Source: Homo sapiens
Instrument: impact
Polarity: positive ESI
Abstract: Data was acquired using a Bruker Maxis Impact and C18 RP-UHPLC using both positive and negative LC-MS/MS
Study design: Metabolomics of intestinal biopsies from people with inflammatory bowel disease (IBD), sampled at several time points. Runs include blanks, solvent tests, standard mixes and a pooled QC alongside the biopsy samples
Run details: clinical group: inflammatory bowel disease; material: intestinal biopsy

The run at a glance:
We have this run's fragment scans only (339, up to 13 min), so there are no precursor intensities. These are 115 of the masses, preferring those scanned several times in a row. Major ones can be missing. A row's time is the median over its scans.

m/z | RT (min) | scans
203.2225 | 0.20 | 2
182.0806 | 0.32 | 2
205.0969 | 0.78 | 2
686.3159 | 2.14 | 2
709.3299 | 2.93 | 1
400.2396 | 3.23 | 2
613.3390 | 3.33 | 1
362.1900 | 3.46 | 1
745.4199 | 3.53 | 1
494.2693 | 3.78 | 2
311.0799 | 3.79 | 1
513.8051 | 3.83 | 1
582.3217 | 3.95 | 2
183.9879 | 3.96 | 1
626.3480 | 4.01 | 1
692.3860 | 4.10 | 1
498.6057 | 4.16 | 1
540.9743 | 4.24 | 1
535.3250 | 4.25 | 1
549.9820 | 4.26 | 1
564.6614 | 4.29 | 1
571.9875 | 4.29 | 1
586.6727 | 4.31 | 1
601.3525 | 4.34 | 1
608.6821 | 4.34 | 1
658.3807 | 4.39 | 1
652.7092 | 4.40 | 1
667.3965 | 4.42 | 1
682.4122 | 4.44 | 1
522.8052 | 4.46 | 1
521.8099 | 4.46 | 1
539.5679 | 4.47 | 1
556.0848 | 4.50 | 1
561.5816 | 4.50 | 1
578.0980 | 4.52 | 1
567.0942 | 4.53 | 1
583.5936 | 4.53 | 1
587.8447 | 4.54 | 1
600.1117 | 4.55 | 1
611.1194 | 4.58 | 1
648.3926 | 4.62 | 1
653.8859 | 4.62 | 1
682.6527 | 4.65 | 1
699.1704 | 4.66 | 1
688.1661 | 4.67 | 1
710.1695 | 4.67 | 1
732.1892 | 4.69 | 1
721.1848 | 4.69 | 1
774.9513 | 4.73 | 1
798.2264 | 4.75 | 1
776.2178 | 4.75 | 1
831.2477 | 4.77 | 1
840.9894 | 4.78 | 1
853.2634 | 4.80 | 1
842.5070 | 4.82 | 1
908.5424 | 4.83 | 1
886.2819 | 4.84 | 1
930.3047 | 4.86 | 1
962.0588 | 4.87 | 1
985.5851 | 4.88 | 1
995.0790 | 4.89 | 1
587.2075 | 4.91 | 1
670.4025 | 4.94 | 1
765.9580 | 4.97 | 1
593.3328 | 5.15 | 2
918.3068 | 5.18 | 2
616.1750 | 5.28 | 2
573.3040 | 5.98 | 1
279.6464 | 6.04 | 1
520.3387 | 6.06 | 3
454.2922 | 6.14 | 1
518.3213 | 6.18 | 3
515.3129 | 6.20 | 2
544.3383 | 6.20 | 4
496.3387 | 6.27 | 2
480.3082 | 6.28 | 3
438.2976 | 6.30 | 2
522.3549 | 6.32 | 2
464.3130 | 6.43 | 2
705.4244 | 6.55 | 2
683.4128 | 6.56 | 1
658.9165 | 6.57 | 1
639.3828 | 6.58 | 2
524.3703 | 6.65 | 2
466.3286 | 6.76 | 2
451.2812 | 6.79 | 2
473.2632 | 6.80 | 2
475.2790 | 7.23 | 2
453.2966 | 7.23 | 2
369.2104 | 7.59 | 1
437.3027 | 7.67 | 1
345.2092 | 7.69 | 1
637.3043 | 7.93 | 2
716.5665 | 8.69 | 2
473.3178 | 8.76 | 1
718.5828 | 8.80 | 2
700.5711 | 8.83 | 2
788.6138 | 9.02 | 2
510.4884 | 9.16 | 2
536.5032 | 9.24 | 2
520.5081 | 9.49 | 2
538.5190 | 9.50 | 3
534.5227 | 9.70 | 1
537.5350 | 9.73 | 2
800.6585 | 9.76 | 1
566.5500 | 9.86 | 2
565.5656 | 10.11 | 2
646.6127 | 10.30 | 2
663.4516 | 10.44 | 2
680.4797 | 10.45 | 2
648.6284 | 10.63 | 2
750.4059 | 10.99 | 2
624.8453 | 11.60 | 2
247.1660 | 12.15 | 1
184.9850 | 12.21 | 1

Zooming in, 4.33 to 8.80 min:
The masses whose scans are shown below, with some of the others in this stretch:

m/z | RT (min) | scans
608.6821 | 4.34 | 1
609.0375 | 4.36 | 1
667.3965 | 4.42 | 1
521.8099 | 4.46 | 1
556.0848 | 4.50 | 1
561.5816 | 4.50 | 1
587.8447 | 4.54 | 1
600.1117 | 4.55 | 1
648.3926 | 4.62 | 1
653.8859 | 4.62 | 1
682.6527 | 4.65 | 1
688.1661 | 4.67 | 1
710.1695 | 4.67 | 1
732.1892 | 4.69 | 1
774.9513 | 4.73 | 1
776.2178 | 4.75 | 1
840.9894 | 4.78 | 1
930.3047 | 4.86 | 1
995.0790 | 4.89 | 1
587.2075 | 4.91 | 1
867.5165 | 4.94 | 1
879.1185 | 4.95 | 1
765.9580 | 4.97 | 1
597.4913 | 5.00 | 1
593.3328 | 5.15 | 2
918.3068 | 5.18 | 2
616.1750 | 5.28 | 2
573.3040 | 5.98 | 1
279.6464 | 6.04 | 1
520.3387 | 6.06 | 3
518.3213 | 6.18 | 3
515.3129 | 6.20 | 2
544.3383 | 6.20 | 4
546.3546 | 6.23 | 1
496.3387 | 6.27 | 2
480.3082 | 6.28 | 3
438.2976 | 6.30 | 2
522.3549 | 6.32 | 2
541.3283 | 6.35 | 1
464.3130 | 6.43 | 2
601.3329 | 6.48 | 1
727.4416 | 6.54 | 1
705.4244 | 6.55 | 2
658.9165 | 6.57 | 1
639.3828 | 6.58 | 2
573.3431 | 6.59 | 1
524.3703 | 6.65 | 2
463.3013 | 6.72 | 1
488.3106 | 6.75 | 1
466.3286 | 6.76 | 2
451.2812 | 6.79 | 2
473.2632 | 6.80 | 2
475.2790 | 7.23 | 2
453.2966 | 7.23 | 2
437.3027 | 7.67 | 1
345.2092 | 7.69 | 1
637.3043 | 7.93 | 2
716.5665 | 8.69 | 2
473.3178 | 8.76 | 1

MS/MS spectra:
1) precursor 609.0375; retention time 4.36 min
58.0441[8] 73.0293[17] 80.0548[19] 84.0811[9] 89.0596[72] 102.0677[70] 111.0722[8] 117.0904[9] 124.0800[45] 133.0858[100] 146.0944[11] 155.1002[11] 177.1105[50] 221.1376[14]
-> Fragments with one fitting formula: 117.0904 C6H13O2+, 89.0596 C4H9O2+, 84.0811 C5H10N+. Often a marker: 89.0596 (polyethylene glycol unit); isomers are possible.

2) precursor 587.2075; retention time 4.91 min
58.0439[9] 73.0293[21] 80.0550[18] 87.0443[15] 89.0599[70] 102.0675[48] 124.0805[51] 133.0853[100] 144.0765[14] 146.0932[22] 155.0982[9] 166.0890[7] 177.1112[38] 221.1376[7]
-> Fragments with one fitting formula: 89.0599 C4H9O2+, 87.0443 C4H7O2+. Often a marker: 89.0599 (polyethylene glycol unit); isomers are possible.

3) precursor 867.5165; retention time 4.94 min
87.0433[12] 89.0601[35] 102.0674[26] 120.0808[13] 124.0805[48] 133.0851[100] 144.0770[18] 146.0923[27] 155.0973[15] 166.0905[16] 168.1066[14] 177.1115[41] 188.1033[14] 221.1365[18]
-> Fragments with one fitting formula: 120.0808 C8H10N+, 89.0601 C4H9O2+, 87.0433 C4H7O2+. Often a marker: 89.0601 (polyethylene glycol unit); isomers are possible.

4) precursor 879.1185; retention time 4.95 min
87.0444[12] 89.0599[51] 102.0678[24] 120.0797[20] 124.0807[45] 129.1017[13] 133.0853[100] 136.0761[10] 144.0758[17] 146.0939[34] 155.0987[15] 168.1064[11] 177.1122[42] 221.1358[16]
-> Fragments with one fitting formula: 129.1017 C6H13N2O+, 89.0599 C4H9O2+, 87.0444 C4H7O2+. Often a marker: 89.0599 (polyethylene glycol unit); isomers are possible.

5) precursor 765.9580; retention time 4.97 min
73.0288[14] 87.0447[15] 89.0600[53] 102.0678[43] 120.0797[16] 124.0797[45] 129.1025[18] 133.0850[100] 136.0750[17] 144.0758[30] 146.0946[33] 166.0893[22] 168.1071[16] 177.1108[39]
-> Fragments with one fitting formula: 136.0750 C8H10NO+, 120.0797 C8H10N+, 89.0600 C4H9O2+, 73.0288 C3H5O2+. Often a marker: 136.0750 (tyrosine immonium), 120.0797 (phenylalanine immonium), 89.0600 (polyethylene glycol unit); isomers are possible.

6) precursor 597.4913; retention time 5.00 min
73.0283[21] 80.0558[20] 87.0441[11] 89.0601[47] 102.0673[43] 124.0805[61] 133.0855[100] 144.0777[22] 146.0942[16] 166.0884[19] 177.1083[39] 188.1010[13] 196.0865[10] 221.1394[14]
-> Fragments with one fitting formula: 89.0601 C4H9O2+, 87.0441 C4H7O2+, 73.0283 C3H5O2+. Often a marker: 89.0601 (polyethylene glycol unit); isomers are possible.

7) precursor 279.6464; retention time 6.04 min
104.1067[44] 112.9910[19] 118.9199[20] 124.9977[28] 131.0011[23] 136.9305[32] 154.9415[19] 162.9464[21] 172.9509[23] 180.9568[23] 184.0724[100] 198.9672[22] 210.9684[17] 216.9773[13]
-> No annotation.

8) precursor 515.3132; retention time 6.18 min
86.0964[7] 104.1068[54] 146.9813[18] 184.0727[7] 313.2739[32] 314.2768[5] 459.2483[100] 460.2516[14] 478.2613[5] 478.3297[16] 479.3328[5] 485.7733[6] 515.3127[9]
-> Fragments with one fitting formula: 104.1068 C5H14NO+, 86.0964 C5H12N+. Often a marker: 104.1068 (choline); isomers are possible.

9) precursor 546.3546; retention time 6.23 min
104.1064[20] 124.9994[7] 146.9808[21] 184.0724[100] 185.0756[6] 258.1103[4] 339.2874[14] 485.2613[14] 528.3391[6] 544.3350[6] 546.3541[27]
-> Likely the lipid LPC 20:3 (C28H52NO7P, [M+H]+). (p = 0.72).
Fragment ions:
  546.3541 = C28H53NO7P+ precursor
  339.2874 = C21H39O3+
  258.1103 = C8H21NO6P+
  184.0724 = C5H15NO4P+
  124.9994 = C2H6O4P+
  104.1064 = C5H14NO+

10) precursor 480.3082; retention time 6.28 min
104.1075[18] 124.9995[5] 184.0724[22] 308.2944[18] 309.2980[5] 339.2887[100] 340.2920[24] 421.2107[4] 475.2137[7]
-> Composition C23H47NO7P+; not identified further. A better scan would help confirm this. (p = 0.98).
Fragment ions:
  339.2887 = C21H39O3+ loss of C2H8NO4P
  308.2944 = C20H38NO+ loss of C3H9O6P
  184.0724 = C5H15NO4P+
  124.9995 = C2H6O4P+
  104.1075 = C5H14NO+

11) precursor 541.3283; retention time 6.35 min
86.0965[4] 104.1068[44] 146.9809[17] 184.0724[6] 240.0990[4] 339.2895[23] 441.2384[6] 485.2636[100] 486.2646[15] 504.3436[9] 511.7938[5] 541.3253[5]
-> Precursor loses C4H8 to 485.2636. Fragments with one fitting formula: 104.1068 C5H14NO+. Often a marker: 104.1068 (choline); isomers are possible.

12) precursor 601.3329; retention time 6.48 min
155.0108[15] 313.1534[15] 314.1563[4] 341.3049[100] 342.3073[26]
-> Likely the lipid LPI 18:0 (C27H53O12P, [M+H]+). (p = 0.77).
Fragment ions:
  341.3049 = C21H41O3+
  155.0108 = C3H8O5P+

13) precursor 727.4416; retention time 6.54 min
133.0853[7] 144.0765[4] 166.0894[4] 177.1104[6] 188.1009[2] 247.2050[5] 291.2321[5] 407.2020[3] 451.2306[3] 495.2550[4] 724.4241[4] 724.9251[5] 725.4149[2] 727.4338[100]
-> Unassigned.

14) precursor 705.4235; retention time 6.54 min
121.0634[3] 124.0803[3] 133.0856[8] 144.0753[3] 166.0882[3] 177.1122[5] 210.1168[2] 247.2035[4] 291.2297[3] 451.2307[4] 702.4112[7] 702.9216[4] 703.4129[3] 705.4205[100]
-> No annotation.

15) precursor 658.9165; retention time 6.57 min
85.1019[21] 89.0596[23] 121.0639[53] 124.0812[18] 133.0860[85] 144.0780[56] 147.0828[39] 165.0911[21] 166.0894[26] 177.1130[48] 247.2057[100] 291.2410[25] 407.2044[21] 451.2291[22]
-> Fragments with one fitting formula: 165.0911 C10H13O2+, 89.0596 C4H9O2+. Often a marker: 89.0596 (polyethylene glycol unit); isomers are possible.

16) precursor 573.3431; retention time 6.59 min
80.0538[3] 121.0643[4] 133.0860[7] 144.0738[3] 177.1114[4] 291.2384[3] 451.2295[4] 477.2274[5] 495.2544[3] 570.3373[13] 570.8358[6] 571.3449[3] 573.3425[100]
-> Fragments with one fitting formula: 121.0643 C8H9O+.

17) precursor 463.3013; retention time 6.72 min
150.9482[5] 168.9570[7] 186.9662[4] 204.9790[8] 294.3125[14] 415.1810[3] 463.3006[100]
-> Best ion formula, uncertain: C25H44NaO6+. A better scan would help confirm this.

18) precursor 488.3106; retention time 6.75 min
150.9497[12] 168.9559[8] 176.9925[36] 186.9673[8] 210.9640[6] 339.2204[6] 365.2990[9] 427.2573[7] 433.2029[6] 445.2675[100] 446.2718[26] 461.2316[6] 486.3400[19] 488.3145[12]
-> A weak lead: LPE O-18:1, C23H48NO6P, [M+Na]+. (p = 0.65).
Fragment ions:
  488.3145 = C23H48NNaO6P+ precursor
  445.2675 = C21H43NaO6P+ loss of C2H5N
  427.2573 = C21H41NaO5P+ loss of C2H7NO
  176.9925 = C3H7NaO5P+

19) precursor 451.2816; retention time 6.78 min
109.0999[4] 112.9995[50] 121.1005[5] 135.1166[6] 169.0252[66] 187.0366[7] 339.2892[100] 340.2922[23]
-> [M+H]+ of C22H43O7P; a weak lead is CCCCCCCCC=CCCCCCCCC(=O)OCC(O)COP(=O)(O)OC or something close to it. (p = 0.63). Likely class: Glycerophospholipids.
Fragment ions:
  339.2892 = C21H39O3+ loss of CH5O4P
  187.0366 = C4H12O6P+
  169.0252 = C4H10O5P+
  135.1166 = C10H15+
  121.1005 = C9H13+
  112.9995 = CH6O4P+
  109.0999 = C8H13+

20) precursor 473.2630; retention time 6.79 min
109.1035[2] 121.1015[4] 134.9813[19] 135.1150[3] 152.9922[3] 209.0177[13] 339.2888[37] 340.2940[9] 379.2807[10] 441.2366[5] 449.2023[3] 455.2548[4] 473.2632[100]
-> Appears at about the same time as scan 19, and the two masses fit one molecule, C22H43O7P, as [M+H]+ there and [M+Na]+ here. [M+Na]+ of C22H43O7P; a weak lead is CCCCCCCCC=CCCCCCCCC(=O)OCC(O)COP(=O)(O)OC or something close to it. (p = 0.57). Likely class: Glycerophospholipids.
Fragment ions:
  473.2632 = C22H43NaO7P+ precursor
  441.2366 = C21H39NaO6P+ loss of CH4O
  379.2807 = C21H40NaO4+ loss of CH3O3P
  339.2888 = C21H39O3+ loss of CH4NaO4P
  209.0177 = C4H11NaO6P+
  152.9922 = CH7NaO5P+
  134.9813 = CH5NaO4P+
  121.1015 = C9H13+

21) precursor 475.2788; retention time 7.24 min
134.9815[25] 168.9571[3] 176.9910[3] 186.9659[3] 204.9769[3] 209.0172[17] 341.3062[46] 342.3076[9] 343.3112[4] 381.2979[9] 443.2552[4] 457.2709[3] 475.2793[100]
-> Composition C22H45NaO7P+; not identified further. A better scan would help confirm this.

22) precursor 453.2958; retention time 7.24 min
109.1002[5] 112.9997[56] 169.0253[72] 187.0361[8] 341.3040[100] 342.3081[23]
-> [M+H]+ of C22H45O7P; a weak lead is CCCCCCCCCCCCCCCCCC(=O)OCC(O)COP(=O)(O)OC or something close to it. (p = 0.67).
Fragment ions:
  341.3040 = C21H41O3+ loss of CH5O4P
  187.0361 = C4H12O6P+
  169.0253 = C4H10O5P+
  112.9997 = CH6O4P+
  109.1002 = C8H13+

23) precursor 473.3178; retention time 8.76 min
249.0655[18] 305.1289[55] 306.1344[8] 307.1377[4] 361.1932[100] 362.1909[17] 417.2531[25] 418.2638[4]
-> Likely formula C29H45O3P ([M+H]+, ion C29H46O3P+).

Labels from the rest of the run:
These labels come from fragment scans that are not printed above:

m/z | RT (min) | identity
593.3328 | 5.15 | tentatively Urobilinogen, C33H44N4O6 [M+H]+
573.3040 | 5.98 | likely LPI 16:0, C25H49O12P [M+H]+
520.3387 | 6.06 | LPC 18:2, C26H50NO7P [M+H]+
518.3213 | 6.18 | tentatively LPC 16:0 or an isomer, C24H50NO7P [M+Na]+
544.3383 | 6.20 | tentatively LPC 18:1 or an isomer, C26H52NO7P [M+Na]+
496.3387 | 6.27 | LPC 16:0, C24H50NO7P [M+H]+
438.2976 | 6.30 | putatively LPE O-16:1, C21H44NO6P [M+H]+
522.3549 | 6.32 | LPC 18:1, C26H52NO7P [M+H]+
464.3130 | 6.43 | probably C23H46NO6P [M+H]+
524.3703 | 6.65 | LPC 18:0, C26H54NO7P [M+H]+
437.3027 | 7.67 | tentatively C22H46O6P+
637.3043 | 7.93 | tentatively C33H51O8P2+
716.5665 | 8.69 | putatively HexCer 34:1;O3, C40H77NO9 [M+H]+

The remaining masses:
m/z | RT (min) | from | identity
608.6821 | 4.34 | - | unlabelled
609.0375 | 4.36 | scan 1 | unlabelled
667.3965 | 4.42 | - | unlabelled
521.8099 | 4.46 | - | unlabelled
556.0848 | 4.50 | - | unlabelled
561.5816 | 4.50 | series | likely a PEG-type polymer or detergent, in a series 44.026 Da apart in neutral mass
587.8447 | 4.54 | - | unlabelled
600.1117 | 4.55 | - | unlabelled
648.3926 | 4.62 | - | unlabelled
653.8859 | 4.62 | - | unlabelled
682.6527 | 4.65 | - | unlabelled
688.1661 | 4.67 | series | likely a PEG-type polymer or detergent, in a series 44.026 Da apart in neutral mass
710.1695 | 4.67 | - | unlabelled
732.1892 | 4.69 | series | likely a PEG-type polymer or detergent, in a series 44.026 Da apart in neutral mass
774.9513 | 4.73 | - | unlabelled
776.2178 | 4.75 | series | likely a PEG-type polymer or detergent, in a series 44.026 Da apart in neutral mass
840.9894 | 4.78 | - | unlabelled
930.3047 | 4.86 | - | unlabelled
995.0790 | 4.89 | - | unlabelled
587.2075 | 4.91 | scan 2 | unlabelled
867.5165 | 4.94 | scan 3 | unlabelled
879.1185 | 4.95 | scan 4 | unlabelled
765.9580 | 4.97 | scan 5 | unlabelled
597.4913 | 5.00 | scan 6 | unlabelled
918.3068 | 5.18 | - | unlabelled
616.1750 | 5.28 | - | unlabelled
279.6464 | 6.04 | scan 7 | unlabelled
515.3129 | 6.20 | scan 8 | unlabelled
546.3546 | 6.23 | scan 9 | likely LPC 20:3, C28H52NO7P [M+H]+
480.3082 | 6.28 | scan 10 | probably C23H47NO7P+
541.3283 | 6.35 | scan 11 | unlabelled
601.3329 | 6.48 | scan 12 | likely LPI 18:0, C27H53O12P [M+H]+
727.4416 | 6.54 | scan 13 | unlabelled
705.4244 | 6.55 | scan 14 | unlabelled
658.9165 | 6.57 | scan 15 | unlabelled
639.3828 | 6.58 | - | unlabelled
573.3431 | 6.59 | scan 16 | unlabelled
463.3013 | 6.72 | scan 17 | tentatively C25H44NaO6+
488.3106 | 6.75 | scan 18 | tentatively LPE O-18:1, C23H48NO6P [M+Na]+
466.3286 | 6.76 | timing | probably [M+H]+ of the molecule that gives 488.3106 (tentatively LPE O-18:1)
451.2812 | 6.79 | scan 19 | tentatively CCCCCCCCC=CCCCCCCCC(=O)OCC(O)COP(=O)(O)OC or an isomer, C22H43O7P [M+H]+
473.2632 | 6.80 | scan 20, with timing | probably [M+Na]+ of the molecule that gives 451.2812 (tentatively CCCCCCCCC=CCCCCCCCC(=O)OCC(O)COP(=O)(O)OC or an isomer)
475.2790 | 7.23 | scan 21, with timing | probably [M+Na]+ of the molecule that gives 453.2966 (tentatively CCCCCCCCCCCCCCCCCC(=O)OCC(O)COP(=O)(O)OC or an isomer)
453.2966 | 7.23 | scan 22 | tentatively CCCCCCCCCCCCCCCCCC(=O)OCC(O)COP(=O)(O)OC or an isomer, C22H45O7P [M+H]+
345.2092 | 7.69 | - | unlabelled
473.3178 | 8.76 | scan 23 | probably C29H45O3P [M+H]+

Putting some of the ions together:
- At 6.75 min, 2 masses probably come from one molecule, tentatively LPE O-18:1 (C23H48NO6P): 488.3106 [M+Na]+ and 466.3286 [M+H]+.
- At 6.79 min, 2 masses probably come from one molecule, tentatively CCCCCCCCC=CCCCCCCCC(=O)OCC(O)COP(=O)(O)OC or an isomer (C22H43O7P): 451.2812 [M+H]+ and 473.2632 [M+Na]+.
- At 7.23 min, 2 masses probably come from one molecule, tentatively CCCCCCCCCCCCCCCCCC(=O)OCC(O)COP(=O)(O)OC or an isomer (C22H45O7P): 453.2966 [M+H]+ and 475.2790 [M+Na]+.